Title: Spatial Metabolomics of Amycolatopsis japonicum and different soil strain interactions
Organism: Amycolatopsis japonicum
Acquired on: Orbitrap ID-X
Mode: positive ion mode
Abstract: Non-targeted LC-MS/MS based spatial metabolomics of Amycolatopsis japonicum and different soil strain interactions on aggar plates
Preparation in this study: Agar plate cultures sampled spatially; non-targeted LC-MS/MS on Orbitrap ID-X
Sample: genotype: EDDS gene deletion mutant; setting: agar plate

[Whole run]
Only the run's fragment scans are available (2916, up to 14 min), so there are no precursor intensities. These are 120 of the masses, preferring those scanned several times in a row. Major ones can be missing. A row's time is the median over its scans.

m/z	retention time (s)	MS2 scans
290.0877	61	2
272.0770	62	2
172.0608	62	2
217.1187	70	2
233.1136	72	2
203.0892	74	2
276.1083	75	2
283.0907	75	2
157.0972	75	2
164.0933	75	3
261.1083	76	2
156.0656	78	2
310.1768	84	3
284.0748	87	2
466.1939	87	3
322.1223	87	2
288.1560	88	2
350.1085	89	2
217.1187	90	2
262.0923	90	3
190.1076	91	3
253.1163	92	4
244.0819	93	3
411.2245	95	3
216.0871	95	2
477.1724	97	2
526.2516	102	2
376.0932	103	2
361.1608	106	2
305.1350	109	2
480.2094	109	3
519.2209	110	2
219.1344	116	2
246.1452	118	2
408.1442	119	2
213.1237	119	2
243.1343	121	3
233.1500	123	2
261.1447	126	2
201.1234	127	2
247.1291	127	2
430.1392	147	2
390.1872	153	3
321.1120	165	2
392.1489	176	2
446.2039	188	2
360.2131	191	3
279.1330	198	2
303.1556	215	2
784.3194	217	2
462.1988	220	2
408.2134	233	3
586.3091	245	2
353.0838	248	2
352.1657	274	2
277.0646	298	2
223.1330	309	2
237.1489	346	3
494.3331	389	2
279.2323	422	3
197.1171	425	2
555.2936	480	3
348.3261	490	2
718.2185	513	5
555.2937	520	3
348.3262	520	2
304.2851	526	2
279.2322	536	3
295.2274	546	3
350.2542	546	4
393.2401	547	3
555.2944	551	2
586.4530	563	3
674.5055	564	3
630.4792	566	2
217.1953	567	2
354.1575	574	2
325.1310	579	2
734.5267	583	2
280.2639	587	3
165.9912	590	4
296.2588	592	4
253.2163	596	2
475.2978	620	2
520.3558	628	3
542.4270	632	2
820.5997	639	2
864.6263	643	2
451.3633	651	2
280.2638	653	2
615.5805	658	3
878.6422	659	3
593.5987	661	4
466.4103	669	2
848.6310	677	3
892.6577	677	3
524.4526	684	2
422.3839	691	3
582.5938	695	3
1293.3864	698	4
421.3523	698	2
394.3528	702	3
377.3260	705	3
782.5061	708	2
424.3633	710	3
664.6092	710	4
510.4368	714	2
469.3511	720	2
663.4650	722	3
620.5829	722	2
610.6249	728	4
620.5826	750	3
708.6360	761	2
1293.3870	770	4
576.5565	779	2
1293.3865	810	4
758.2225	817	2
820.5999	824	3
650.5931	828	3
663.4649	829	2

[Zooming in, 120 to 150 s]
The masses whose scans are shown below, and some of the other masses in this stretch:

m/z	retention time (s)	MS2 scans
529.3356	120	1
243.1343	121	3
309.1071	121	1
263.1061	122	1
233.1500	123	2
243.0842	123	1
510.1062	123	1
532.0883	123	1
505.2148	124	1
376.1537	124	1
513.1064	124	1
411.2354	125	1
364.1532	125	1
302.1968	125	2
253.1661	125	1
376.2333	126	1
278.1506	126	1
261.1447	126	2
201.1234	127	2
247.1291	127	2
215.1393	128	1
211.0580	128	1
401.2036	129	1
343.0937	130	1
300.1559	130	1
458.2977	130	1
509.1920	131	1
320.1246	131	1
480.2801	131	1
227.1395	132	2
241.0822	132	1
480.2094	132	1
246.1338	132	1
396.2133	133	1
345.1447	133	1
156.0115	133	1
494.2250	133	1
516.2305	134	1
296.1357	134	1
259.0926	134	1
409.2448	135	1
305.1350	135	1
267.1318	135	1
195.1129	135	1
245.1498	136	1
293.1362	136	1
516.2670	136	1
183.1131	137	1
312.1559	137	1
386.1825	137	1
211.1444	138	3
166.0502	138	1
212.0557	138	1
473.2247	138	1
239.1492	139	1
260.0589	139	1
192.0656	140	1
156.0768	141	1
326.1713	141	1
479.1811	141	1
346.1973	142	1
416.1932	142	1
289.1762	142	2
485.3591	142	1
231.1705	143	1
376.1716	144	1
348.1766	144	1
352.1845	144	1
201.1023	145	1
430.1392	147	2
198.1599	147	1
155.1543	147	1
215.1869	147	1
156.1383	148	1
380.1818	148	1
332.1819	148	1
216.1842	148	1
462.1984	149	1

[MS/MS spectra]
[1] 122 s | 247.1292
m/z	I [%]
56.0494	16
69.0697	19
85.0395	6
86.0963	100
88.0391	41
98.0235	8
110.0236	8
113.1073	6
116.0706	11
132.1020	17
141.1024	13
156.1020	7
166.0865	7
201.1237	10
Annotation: Level 3: C10H18N2O5 | [M+H]+ | aspartylleucine or isomer | CC(C)CC(NC(=O)C(N)CC(=O)O)C(=O)O. Belongs to Carboxylic acids and derivatives.
Fragment ions: 201.1237: C9H17N2O3+ (loss of CH2O2) | 166.0865: C9H12NO2+ | 156.1020: C8H14NO2+ (loss of C2H5NO3) | 141.1024: C7H13N2O+ | 132.1020: C6H14NO2+ | 116.0706: C5H10NO2+ | 113.1073: C6H13N2+ | 110.0236: C5H4NO2+ | 98.0235: C4H4NO2+ | 88.0391: C3H6NO2+ | 86.0963: C5H12N+ | 85.0395: C3H5N2O+ | 69.0697: C5H9+ | 56.0494: C3H6N+

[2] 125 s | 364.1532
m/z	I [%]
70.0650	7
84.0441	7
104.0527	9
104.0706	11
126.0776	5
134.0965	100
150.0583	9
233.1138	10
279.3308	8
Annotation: Small ions: 134.0965 C9H12N+, 104.0706 C4H10NO2+, 84.0441 C4H6NO+, 70.0650 C4H8N+. Formula candidates: C14H26N3O6S+, score 0.14. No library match.

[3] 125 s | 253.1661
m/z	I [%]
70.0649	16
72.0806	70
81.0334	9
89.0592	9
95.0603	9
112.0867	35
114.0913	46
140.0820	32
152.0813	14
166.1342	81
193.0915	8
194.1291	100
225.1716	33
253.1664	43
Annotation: Likely formula C12H20N4O2 ([M+H]+, ion C12H21N4O2+). (p = 0.79).
Fragment ions: 253.1664: C12H21N4O2+ precursor | 225.1716: C11H21N4O+ (loss of CO) | 194.1291: C10H16N3O+ (loss of C2H5NO) | 166.1342: C9H16N3+ (loss of C3H5NO2) | 152.0813: C7H10N3O+ | 140.0820: C6H10N3O+ | 114.0913: C6H12NO+ | 112.0867: C5H10N3+ | 95.0603: C5H7N2+ | 81.0334: C5H5O+ | 72.0806: C4H10N+ | 70.0649: C4H8N+

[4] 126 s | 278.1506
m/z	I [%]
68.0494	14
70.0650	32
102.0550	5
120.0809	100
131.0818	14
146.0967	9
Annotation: Likely formula C14H19N3O3 ([M+H]+, ion C14H20N3O3+). (p = 0.87). Class: Carboxylic acids and derivatives.
Fragment ions: 146.0967: C10H12N+ | 131.0818: C5H11N2O2+ | 120.0809: C8H10N+ | 102.0550: C4H8NO2+ | 70.0650: C4H8N+ | 68.0494: C4H6N+

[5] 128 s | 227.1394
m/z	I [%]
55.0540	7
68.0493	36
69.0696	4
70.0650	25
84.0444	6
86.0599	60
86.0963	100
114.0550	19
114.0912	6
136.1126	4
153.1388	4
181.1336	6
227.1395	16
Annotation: [M+H]+ of C11H18N2O3. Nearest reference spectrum cyclo(L-Leu-L-4-Hyp), CC(C)CC1NC(=O)C2CC(O)CN2C1=O; the fit is partial, so an isomer is as likely. Compound class: Organic acids and derivatives / Carboxylic acids and derivatives.
Fragment ions: 227.1395: C11H19N2O3+ precursor | 181.1336: C10H17N2O+ (loss of CH2O2) | 153.1388: C9H17N2+ (loss of C2H2O3) | 136.1126: C9H14N+ (loss of C2H5NO3) | 114.0912: C6H12NO+ | 114.0550: C5H8NO2+ | 86.0963: C5H12N+ | 86.0599: C4H8NO+ | 70.0650: C4H8N+ | 69.0696: C5H9+ | 68.0493: C4H6N+

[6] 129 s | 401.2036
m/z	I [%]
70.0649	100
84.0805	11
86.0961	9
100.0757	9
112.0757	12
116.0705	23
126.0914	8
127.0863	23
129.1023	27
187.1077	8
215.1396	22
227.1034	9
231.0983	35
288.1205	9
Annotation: Likely formula C17H28N4O7 ([M+H]+, ion C17H29N4O7+). (p = 0.90). Class: Polypeptides.
Candidates for C17H28N4O7 [M+H]+, with the chance of each: CC(C)C(NC(=O)C1CCCN1C(=O)C(CCC(=O)O)NC(=O)CN)C(=O)O (in silico) 13% | not listed 87%
Fragment ions: 231.0983: C9H15N2O5+ | 227.1034: C10H15N2O4+ | 215.1396: C10H19N2O3+ | 187.1077: C8H15N2O3+ | 129.1023: C6H13N2O+ | 127.0863: C6H11N2O+ | 126.0914: C7H12NO+ | 116.0705: C5H10NO2+ | 112.0757: C6H10NO+ | 100.0757: C5H10NO+ | 86.0961: C5H12N+ | 84.0805: C5H10N+ | 70.0649: C4H8N+

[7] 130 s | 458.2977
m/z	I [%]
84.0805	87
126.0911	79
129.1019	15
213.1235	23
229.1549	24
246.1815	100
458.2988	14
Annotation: Composition C21H40N5O6+; not identified further. (p = 0.96). Class: Carboxylic acids and derivatives.
Fragment ions: 458.2988: C21H40N5O6+ precursor | 246.1815: C11H24N3O3+ | 229.1549: C11H21N2O3+ | 213.1235: C10H17N2O3+ | 129.1019: C6H13N2O+ | 126.0911: C7H12NO+ | 84.0805: C5H10N+

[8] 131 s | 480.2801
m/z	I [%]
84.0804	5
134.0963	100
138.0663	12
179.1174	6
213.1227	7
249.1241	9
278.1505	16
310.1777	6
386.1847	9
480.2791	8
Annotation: Likely formula C21H39N5O6 ([M+Na]+, ion C21H39N5NaO6+). (p = 0.86). Class: Carboxylic acids and derivatives. This ion alone may not settle the call.
Fragment ions: 480.2791: C21H39N5NaO6+ precursor | 278.1505: C14H20N3O3+ | 213.1227: C10H17N2O3+ | 179.1174: C10H15N2O+ | 138.0663: C6H8N3O+ | 134.0963: C9H12N+ | 84.0804: C5H10N+

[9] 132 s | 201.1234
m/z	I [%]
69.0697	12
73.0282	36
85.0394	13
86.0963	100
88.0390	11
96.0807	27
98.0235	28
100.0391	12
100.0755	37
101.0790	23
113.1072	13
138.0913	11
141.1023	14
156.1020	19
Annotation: Composition C9H17N2O3+; not identified further. (p = 0.98).
Candidates for C9H16N2O3 [M+H]+, with the chance of each: CC(C)CC1N=C(O)C(CO)N=C1O 17% | not listed 83%
Fragment ions: 156.1020: C8H14NO2+ (loss of CH3NO) | 141.1023: C7H13N2O+ (loss of C2H4O2) | 138.0913: C8H12NO+ (loss of CH5NO2) | 113.1072: C6H13N2+ (loss of C3H4O3) | 100.0755: C5H10NO+ | 100.0391: C4H6NO2+ | 98.0235: C4H4NO2+ | 96.0807: C6H10N+ | 88.0390: C3H6NO2+ | 86.0963: C5H12N+ | 85.0394: C3H5N2O+ | 73.0282: C3H5O2+ | 69.0697: C5H9+

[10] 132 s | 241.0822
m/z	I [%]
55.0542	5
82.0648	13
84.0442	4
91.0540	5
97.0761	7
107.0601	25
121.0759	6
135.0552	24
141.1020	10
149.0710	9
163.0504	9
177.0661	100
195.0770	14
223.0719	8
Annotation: Composition C10H13N2O5+; not identified further. (p = 1.00).
Fragment ions: 223.0719: C10H11N2O4+ (loss of H2O) | 195.0770: C9H11N2O3+ (loss of CH2O2) | 177.0661: C9H9N2O2+ (loss of CH2O2 + H2O) | 163.0504: C8H7N2O2+ (loss of C2H6O3) | 149.0710: C8H9N2O+ (loss of C2H4O4) | 141.1020: C7H13N2O+ (loss of C3O4) | 135.0552: C7H7N2O+ | 121.0759: C7H9N2+ | 107.0601: C6H7N2+ | 97.0761: C5H9N2+ | 91.0540: C7H7+ | 84.0442: C4H6NO+ | 82.0648: C5H8N+ | 55.0542: C4H7+

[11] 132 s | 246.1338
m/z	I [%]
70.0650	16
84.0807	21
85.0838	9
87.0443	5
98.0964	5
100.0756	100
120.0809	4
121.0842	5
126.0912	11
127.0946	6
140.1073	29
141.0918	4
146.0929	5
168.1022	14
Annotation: Likely formula C11H19NO5 ([M+H]+, ion C11H20NO5+). (p = 0.84). Class: Carboxylic acids and derivatives.
Fragment ions: 168.1022: C9H14NO2+ (loss of C2H6O3) | 141.0918: C8H13O2+ | 140.1073: C8H14NO+ | 126.0912: C7H12NO+ | 120.0809: C8H10N+ | 100.0756: C5H10NO+ | 98.0964: C6H12N+ | 87.0443: C4H7O2+ | 84.0807: C5H10N+ | 70.0650: C4H8N+

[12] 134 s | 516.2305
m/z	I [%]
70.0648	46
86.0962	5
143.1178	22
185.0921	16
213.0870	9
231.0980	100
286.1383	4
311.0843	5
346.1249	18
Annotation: Likely formula C21H33N5O10 ([M+H]+, ion C21H34N5O10+). (p = 0.97).
Fragment ions: 346.1249: C13H20N3O8+ | 231.0980: C9H15N2O5+ | 213.0870: C9H13N2O4+ | 185.0921: C8H13N2O3+ | 143.1178: C7H15N2O+ | 86.0962: C5H12N+ | 70.0648: C4H8N+

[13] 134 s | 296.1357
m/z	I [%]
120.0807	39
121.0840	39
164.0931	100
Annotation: Likely formula C12H17N5O4 ([M+H]+, ion C12H18N5O4+). (p = 0.96). Class: Purine nucleosides.
Candidates for C12H17N5O4 [M+H]+, with the chance of each: N6,N6-Dimethyladenosine, CN(C)c1ncnc2c1ncn2C1OC(CO)C(O)C1O 16% | n6-ethyladenosine, CCNc1ncnc2c1ncn2C1OC(CO)C(O)C1O 3% | not listed 81%
Fragment ions: 164.0931: C7H10N5+ | 120.0807: C8H10N+

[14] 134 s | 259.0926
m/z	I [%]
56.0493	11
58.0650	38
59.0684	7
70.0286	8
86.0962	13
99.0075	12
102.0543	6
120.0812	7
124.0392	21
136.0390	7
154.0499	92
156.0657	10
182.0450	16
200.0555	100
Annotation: Composition C10H15N2O6+; not identified further. (p = 0.97). Class: Carboxylic acids and derivatives.
Fragment ions: 200.0555: C8H10NO5+ (loss of C2H5NO) | 182.0450: C8H8NO4+ (loss of C2H7NO2) | 156.0657: C7H10NO3+ | 154.0499: C7H8NO3+ | 136.0390: C7H6NO2+ | 124.0392: C6H6NO2+ | 120.0812: C8H10N+ | 102.0543: C4H8NO2+ | 99.0075: C4H3O3+ | 86.0962: C5H12N+ | 70.0286: C3H4NO+ | 58.0650: C3H8N+ | 56.0493: C3H6N+

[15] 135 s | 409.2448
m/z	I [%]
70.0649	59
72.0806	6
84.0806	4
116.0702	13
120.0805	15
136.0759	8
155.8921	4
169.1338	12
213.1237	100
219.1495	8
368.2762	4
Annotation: Likely formula C20H32N4O5 ([M+H]+, ion C20H33N4O5+). (p = 0.99). Class: Polypeptides.
Candidates for C20H32N4O5 [M+H]+, with the chance of each: CC(C)C(N)C(=O)N1CCCC1C(=O)N1CCCC1C(=O)N1CCCC1C(=O)O (in silico) 8% | CC(C)C(NC(=O)C1CCCN1)C(=O)N1CCCC1C(=O)N1CCCC1C(=O)O (in silico) 7% | not listed 85%
Fragment ions: 219.1495: C13H19N2O+ | 213.1237: C10H17N2O3+ | 169.1338: C9H17N2O+ | 136.0759: C8H10NO+ | 120.0805: C8H10N+ | 116.0702: C5H10NO2+ | 84.0806: C5H10N+ | 72.0806: C4H10N+ | 70.0649: C4H8N+

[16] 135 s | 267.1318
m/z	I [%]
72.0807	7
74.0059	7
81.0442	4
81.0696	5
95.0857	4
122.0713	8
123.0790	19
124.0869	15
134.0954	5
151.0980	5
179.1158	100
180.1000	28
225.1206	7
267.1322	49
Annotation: Likely formula C11H20N2O4 ([M+Na]+, ion C11H20N2NaO4+). (p = 0.98). Class: Carboxylic acids and derivatives.
Candidates for C11H20N2O4 [M+Na]+, with the chance of each: CC(=O)NCCCCCC(NC(C)=O)C(=O)O (in silico) 8% | CC(=O)NC(CCCCN(C)C(C)=O)C(=O)O (in silico) 7% | not listed 85%
Fragment ions: 267.1322: C11H20N2NaO4+ precursor | 225.1206: C9H18N2NaO3+ (loss of C2H2O) | 180.1000: C8H15NNaO2+ (loss of C3H5NO2) | 179.1158: C8H16N2NaO+ (loss of C3H4O3) | 134.0954: C9H12N+ | 95.0857: C7H11+ | 81.0696: C6H9+ | 81.0442: C4H5N2+ | 72.0807: C4H10N+

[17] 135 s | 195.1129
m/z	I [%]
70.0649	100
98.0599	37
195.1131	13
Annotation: [M+H]+ of C10H14N2O2; a weak lead is O=C1C2CCCN2C(=O)C2CCCN12 or something close to it. (p = 0.61). Class: Carboxylic acids and derivatives.
Fragment ions: 195.1131: C10H15N2O2+ precursor | 98.0599: C5H8NO+ (loss of C5H7NO) | 70.0649: C4H8N+

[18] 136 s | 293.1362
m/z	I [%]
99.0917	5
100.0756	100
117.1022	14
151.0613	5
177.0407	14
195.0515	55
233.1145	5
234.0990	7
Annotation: Formula candidates: C12H17N6O3+, score 0.54. Top candidate: [M+H]+ of C12H16N6O3. Assuming C12H17N6O3+: peaks explained: 234.0990 C10H12N5O2+, 233.1145 C10H13N6O+, 195.0515 C7H7N4O3+, 177.0407 C7H5N4O2+, 151.0613 C6H7N4O+, 117.1022 C5H13N2O+, 100.0756 C5H10NO+, 99.0917 C5H11N2+. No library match.

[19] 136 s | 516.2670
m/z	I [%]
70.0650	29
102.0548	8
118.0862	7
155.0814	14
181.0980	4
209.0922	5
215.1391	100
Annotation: Tentative composition C22H38N5O9+. This ion alone may not settle the call. (p = 0.55).
Fragment ions: 215.1391: C10H19N2O3+ | 209.0922: C10H13N2O3+ | 181.0980: C9H13N2O2+ | 155.0814: C7H11N2O2+ | 118.0862: C5H12NO2+ | 102.0548: C4H8NO2+ | 70.0650: C4H8N+

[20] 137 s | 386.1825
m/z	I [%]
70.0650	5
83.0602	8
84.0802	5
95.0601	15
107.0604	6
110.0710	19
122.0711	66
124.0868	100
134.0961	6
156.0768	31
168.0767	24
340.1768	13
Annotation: Tentative composition C19H24N5O4+. (p = 0.83).
Fragment ions: 340.1768: C18H22N5O2+ (loss of CH2O2) | 168.0767: C7H10N3O2+ | 156.0768: C6H10N3O2+ | 134.0961: C9H12N+ | 124.0868: C6H10N3+ | 122.0711: C6H8N3+ | 110.0710: C5H8N3+ | 107.0604: C6H7N2+ | 95.0601: C5H7N2+ | 84.0802: C5H10N+ | 83.0602: C4H7N2+ | 70.0650: C4H8N+

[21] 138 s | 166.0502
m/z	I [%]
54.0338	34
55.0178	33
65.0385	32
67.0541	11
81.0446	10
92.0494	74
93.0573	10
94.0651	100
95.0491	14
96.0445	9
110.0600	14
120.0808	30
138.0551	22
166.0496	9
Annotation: Composition C8H8NO3+; not identified further. (p = 0.99).
Fragment ions: 166.0496: C8H8NO3+ precursor | 138.0551: C7H8NO2+ (loss of CO) | 110.0600: C6H8NO+ (loss of C2O2) | 96.0445: C5H6NO+ (loss of C3H2O2) | 95.0491: C6H7O+ (loss of C2HNO2) | 94.0651: C6H8N+ (loss of C2O3) | 93.0573: C6H7N+• | 92.0494: C6H6N+ (loss of C2H2O3) | 67.0541: C5H7+ (loss of C3HNO3) | 65.0385: C5H5+ | 55.0178: C3H3O+ | 54.0338: C3H4N+

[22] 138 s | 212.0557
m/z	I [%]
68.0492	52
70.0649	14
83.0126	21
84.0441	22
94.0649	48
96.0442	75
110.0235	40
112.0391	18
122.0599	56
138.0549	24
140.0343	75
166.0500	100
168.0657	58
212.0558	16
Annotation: Composition C9H10NO5+; not identified further. (p = 1.00).
Fragment ions: 212.0558: C9H10NO5+ precursor | 168.0657: C8H10NO3+ (loss of CO2) | 166.0500: C8H8NO3+ (loss of CH2O2) | 140.0343: C6H6NO3+ (loss of C3H4O2) | 138.0549: C7H8NO2+ (loss of C2H2O3) | 122.0599: C7H8NO+ (loss of C2H2O4) | 112.0391: C5H6NO2+ | 110.0235: C5H4NO2+ | 96.0442: C5H6NO+ | 94.0649: C6H8N+ | 84.0441: C4H6NO+ | 83.0126: C4H3O2+ | 68.0492: C4H6N+

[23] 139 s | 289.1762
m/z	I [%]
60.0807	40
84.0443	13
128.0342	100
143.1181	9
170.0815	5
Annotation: Tentative composition C13H25N2O5+. (p = 0.57).
Fragment ions: 170.0815: C8H12NO3+ | 143.1181: C7H15N2O+ | 128.0342: C5H6NO3+ | 84.0443: C4H6NO+ | 60.0807: C3H10N+

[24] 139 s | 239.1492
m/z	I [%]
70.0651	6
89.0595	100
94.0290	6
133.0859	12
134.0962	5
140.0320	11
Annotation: Likely pentaethylene glycol, OCCOCCOCCOCCOCCO (C10H22O6, [M+H]+). (p = 0.86). Class: Organooxygen compounds.
Candidates for C10H22O6 [M+H]+, with the chance of each: pentaethylene glycol, OCCOCCOCCOCCOCCO 86% | not listed 14%
Fragment ions: 133.0859: C6H13O3+ (*CCOCCOCCO) | 89.0595: C4H9O2+ (*CCOCCO)

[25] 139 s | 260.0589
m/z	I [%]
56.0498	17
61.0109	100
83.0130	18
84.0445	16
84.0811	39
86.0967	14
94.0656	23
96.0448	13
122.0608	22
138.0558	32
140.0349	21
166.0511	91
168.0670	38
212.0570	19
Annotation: Likely formula C10H13NO5S ([M+H]+, ion C10H14NO5S+). (p = 0.82). Class: Carboxylic acids and derivatives.
Fragment ions: 140.0349: C6H6NO3+ | 122.0608: C7H8NO+ | 96.0448: C5H6NO+ | 94.0656: C6H8N+ | 84.0811: C5H10N+ | 84.0445: C4H6NO+ | 83.0130: C4H3O2+ | 61.0109: C2H5S+ | 56.0498: C3H6N+

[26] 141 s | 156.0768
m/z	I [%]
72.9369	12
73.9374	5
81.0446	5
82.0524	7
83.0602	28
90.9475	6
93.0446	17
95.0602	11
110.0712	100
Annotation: Neutral formula C6H9N3O2 ([M+H]+); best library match histidine, SMILES NC(Cc1c[nH]cn1)C(=O)O. (Carboxylic acids and derivatives).
Fragment ions: 110.0712: C5H8N3+ histidine immonium | 95.0602: C5H7N2+ (loss of CH3NO2) | 93.0446: C5H5N2+ (loss of CH5NO2) | 83.0602: C4H7N2+ (*Cc1c[nH]cn1) | 81.0446: C4H5N2+ (*Cc1c[nH]cn1)

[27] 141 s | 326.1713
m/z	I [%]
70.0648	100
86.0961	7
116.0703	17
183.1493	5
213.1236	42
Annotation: Tentative composition C15H24N3O5+. This ion alone may not settle the call. (p = 0.89).
Fragment ions: 213.1236: C10H17N2O3+ | 183.1493: C10H19N2O+ | 116.0703: C5H10NO2+ | 86.0961: C5H12N+ | 70.0648: C4H8N+

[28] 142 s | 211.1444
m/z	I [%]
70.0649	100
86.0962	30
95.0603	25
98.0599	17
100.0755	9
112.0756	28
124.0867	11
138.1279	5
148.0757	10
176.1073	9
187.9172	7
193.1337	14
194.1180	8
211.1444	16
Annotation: Composition C11H19N2O2+; not identified further. (p = 1.00).
Fragment ions: 211.1444: C11H19N2O2+ precursor | 194.1180: C11H16NO2+ (loss of NH3) | 193.1337: C11H17N2O+ (loss of H2O) | 176.1073: C11H14NO+ (loss of H2O + NH3) | 148.0757: C9H10NO+ | 138.1279: C9H16N+ (loss of C2H3NO2) | 112.0756: C6H10NO+ (loss of C5H9NO) | 100.0755: C5H10NO+ | 98.0599: C5H8NO+ | 95.0603: C5H7N2+ | 86.0962: C5H12N+ | 70.0649: C4H8N+

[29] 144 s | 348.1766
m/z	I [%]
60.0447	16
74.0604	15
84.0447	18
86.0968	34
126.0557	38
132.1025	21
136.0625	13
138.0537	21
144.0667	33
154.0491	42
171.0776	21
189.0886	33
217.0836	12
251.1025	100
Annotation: Likely formula C14H25N3O7 ([M+H]+, ion C14H26N3O7+). (p = 0.98).
Fragment ions: 251.1025: C12H15N2O4+ | 217.0836: C11H11N3O2+• | 189.0886: C10H11N3O+• | 154.0491: C7H8NO3+ | 136.0625: C7H8N2O+• | 132.1025: C6H14NO2+ | 126.0557: C6H8NO2+ | 86.0968: C5H12N+ | 84.0447: C4H6NO+ | 74.0604: C3H8NO+ | 60.0447: C2H6NO+

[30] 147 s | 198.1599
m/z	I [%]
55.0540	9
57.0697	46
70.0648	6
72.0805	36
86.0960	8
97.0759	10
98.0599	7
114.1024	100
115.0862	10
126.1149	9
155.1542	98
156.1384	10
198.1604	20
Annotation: Tentative composition C10H20N3O+. This ion alone may not settle the call. (p = 0.88).
Fragment ions: 198.1604: C10H20N3O+ precursor | 156.1384: C9H18NO+ (loss of CH2N2) | 155.1542: C9H19N2+ (loss of HNCO) | 115.0862: C5H11N2O+ (loss of C5H9N) | 114.1024: C5H12N3+ (loss of C5H8O) | 98.0599: C5H8NO+ | 97.0759: C5H9N2+ | 86.0960: C5H12N+ | 72.0805: C4H10N+ | 70.0648: C4H8N+ | 57.0697: C4H9+ | 55.0540: C4H7+

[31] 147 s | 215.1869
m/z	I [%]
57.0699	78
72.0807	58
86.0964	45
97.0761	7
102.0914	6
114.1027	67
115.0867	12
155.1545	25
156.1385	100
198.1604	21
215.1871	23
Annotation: Likely formula C10H22N4O ([M+H]+, ion C10H23N4O+). (p = 0.97).
Candidates for C10H22N4O [M+H]+, with the chance of each: CC(C)CC(=O)NCCCCNC(=N)N (in silico) 10% | N-[4-(diaminomethylideneamino)butyl]pentanamide, CCCCC(=O)NCCCCNC(=N)N (in silico) 3% | not listed 87%
Fragment ions: 215.1871: C10H23N4O+ precursor | 198.1604: C10H20N3O+ (loss of NH3) | 156.1385: C9H18NO+ (loss of CH5N3) | 155.1545: C9H19N2+ (loss of CH4N2O) | 115.0867: C5H11N2O+ | 114.1027: C5H12N3+ | 102.0914: C5H12NO+ | 97.0761: C5H9N2+ | 86.0964: C5H12N+ | 72.0807: C4H10N+ | 57.0699: C4H9+

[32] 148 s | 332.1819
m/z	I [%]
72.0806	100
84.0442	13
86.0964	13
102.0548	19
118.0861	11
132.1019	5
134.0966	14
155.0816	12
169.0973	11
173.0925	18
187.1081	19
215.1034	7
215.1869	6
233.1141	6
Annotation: Likely formula C14H25N3O6 ([M+H]+, ion C14H26N3O6+). (p = 0.98).
Fragment ions: 215.1034: C9H15N2O4+ | 187.1081: C8H15N2O3+ | 173.0925: C7H13N2O3+ | 169.0973: C8H13N2O2+ | 155.0816: C7H11N2O2+ | 134.0966: C9H12N+ | 132.1019: C6H14NO2+ | 118.0861: C5H12NO2+ | 102.0548: C4H8NO2+ | 86.0964: C5H12N+ | 84.0442: C4H6NO+ | 72.0806: C4H10N+

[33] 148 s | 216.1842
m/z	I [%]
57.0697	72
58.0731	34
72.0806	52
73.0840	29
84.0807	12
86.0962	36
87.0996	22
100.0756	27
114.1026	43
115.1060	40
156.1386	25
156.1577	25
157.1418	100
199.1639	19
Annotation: Small ions: 156.1386 C9H18NO+. No formula scored well. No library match.

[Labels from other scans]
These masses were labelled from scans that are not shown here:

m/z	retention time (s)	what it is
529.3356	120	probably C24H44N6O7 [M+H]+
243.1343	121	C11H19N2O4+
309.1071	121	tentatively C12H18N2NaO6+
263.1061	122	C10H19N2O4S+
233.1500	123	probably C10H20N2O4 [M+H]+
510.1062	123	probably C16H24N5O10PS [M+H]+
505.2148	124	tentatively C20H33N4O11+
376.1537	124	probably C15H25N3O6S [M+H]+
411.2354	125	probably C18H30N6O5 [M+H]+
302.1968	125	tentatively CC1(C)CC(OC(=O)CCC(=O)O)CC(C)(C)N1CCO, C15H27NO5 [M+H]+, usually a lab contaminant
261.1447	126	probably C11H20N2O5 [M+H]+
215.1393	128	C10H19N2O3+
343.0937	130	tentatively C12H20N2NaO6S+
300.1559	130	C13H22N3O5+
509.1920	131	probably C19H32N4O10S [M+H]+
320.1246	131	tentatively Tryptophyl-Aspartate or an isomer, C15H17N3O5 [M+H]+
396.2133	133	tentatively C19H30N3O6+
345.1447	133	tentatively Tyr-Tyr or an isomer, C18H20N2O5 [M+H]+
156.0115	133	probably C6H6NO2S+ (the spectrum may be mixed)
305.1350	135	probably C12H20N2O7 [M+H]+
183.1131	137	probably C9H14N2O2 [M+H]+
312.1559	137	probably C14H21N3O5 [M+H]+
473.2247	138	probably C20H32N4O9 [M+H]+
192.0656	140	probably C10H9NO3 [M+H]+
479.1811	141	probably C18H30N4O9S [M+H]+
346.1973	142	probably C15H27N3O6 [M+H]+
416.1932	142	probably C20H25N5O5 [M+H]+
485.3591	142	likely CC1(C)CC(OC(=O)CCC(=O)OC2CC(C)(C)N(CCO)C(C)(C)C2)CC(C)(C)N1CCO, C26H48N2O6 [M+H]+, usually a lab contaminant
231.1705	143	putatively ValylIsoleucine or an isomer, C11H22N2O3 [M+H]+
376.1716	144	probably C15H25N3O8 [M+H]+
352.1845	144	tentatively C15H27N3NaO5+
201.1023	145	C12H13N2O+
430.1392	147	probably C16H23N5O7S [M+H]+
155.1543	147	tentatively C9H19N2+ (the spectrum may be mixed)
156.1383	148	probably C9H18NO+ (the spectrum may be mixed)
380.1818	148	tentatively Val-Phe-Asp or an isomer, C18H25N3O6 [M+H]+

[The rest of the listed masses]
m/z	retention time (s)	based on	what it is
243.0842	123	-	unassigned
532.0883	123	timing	probably [M+Na]+ of the molecule that gives 510.1062 (C16H24N5O10PS)
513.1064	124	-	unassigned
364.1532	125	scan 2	unassigned
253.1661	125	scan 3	probably C12H20N4O2 [M+H]+
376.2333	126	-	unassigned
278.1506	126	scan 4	probably C14H19N3O3 [M+H]+
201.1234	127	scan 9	C9H17N2O3+
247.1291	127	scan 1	tentatively aspartylleucine or an isomer, C10H18N2O5 [M+H]+
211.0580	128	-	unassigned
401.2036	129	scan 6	probably C17H28N4O7 [M+H]+
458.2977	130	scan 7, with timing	probably [M+H]+ of the molecule that gives 480.2801 (C21H39N5O6)
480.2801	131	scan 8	probably C21H39N5O6 [M+Na]+
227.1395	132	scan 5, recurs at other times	tentatively cyclo(L-Leu-L-4-Hyp) or an isomer, C11H18N2O3 [M+H]+ (perhaps background, or a peak's tail)
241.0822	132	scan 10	C10H13N2O5+
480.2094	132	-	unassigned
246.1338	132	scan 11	probably C11H19NO5 [M+H]+
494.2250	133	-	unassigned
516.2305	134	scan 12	probably C21H33N5O10 [M+H]+
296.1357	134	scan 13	probably C12H17N5O4 [M+H]+
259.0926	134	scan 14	C10H15N2O6+
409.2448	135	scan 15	probably C20H32N4O5 [M+H]+
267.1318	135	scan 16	probably C11H20N2O4 [M+Na]+
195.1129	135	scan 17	tentatively O=C1C2CCCN2C(=O)C2CCCN12 or an isomer, C10H14N2O2 [M+H]+
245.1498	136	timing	probably [M+H]+ of the molecule that gives 267.1318 (C11H20N2O4)
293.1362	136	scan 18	unassigned
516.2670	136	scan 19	tentatively C22H38N5O9+
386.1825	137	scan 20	tentatively C19H24N5O4+
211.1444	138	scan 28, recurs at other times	C11H19N2O2+ (perhaps background, or a peak's tail)
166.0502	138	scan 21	C8H8NO3+
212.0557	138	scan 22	C9H10NO5+
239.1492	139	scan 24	likely pentaethylene glycol, C10H22O6 [M+H]+, usually a lab contaminant
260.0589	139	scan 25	probably C10H13NO5S [M+H]+
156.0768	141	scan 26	putatively histidine, C6H9N3O2 [M+H]+
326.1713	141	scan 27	tentatively C15H24N3O5+
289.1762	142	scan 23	tentatively C13H25N2O5+
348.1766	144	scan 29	probably C14H25N3O7 [M+H]+
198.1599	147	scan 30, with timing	probably [M+H-NH3]+ of the molecule that gives 215.1869 (C10H22N4O)
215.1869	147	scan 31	probably C10H22N4O [M+H]+
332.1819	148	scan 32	probably C14H25N3O6 [M+H]+
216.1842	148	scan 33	unassigned
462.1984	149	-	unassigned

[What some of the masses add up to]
- At 123 s, 2 masses probably come from one molecule, C16H24N5O10PS: 510.1062 [M+H]+ and 532.0883 [M+Na]+.
- At 131 s, 2 masses probably come from one molecule, C21H39N5O6: 480.2801 [M+Na]+ and 458.2977 [M+H]+.
- At 135 s, 2 masses probably come from one molecule, C11H20N2O4: 267.1318 [M+Na]+ and 245.1498 [M+H]+.
- At 147 s, 2 masses probably come from one molecule, C10H22N4O: 215.1869 [M+H]+ and 198.1599 [M+H-NH3]+.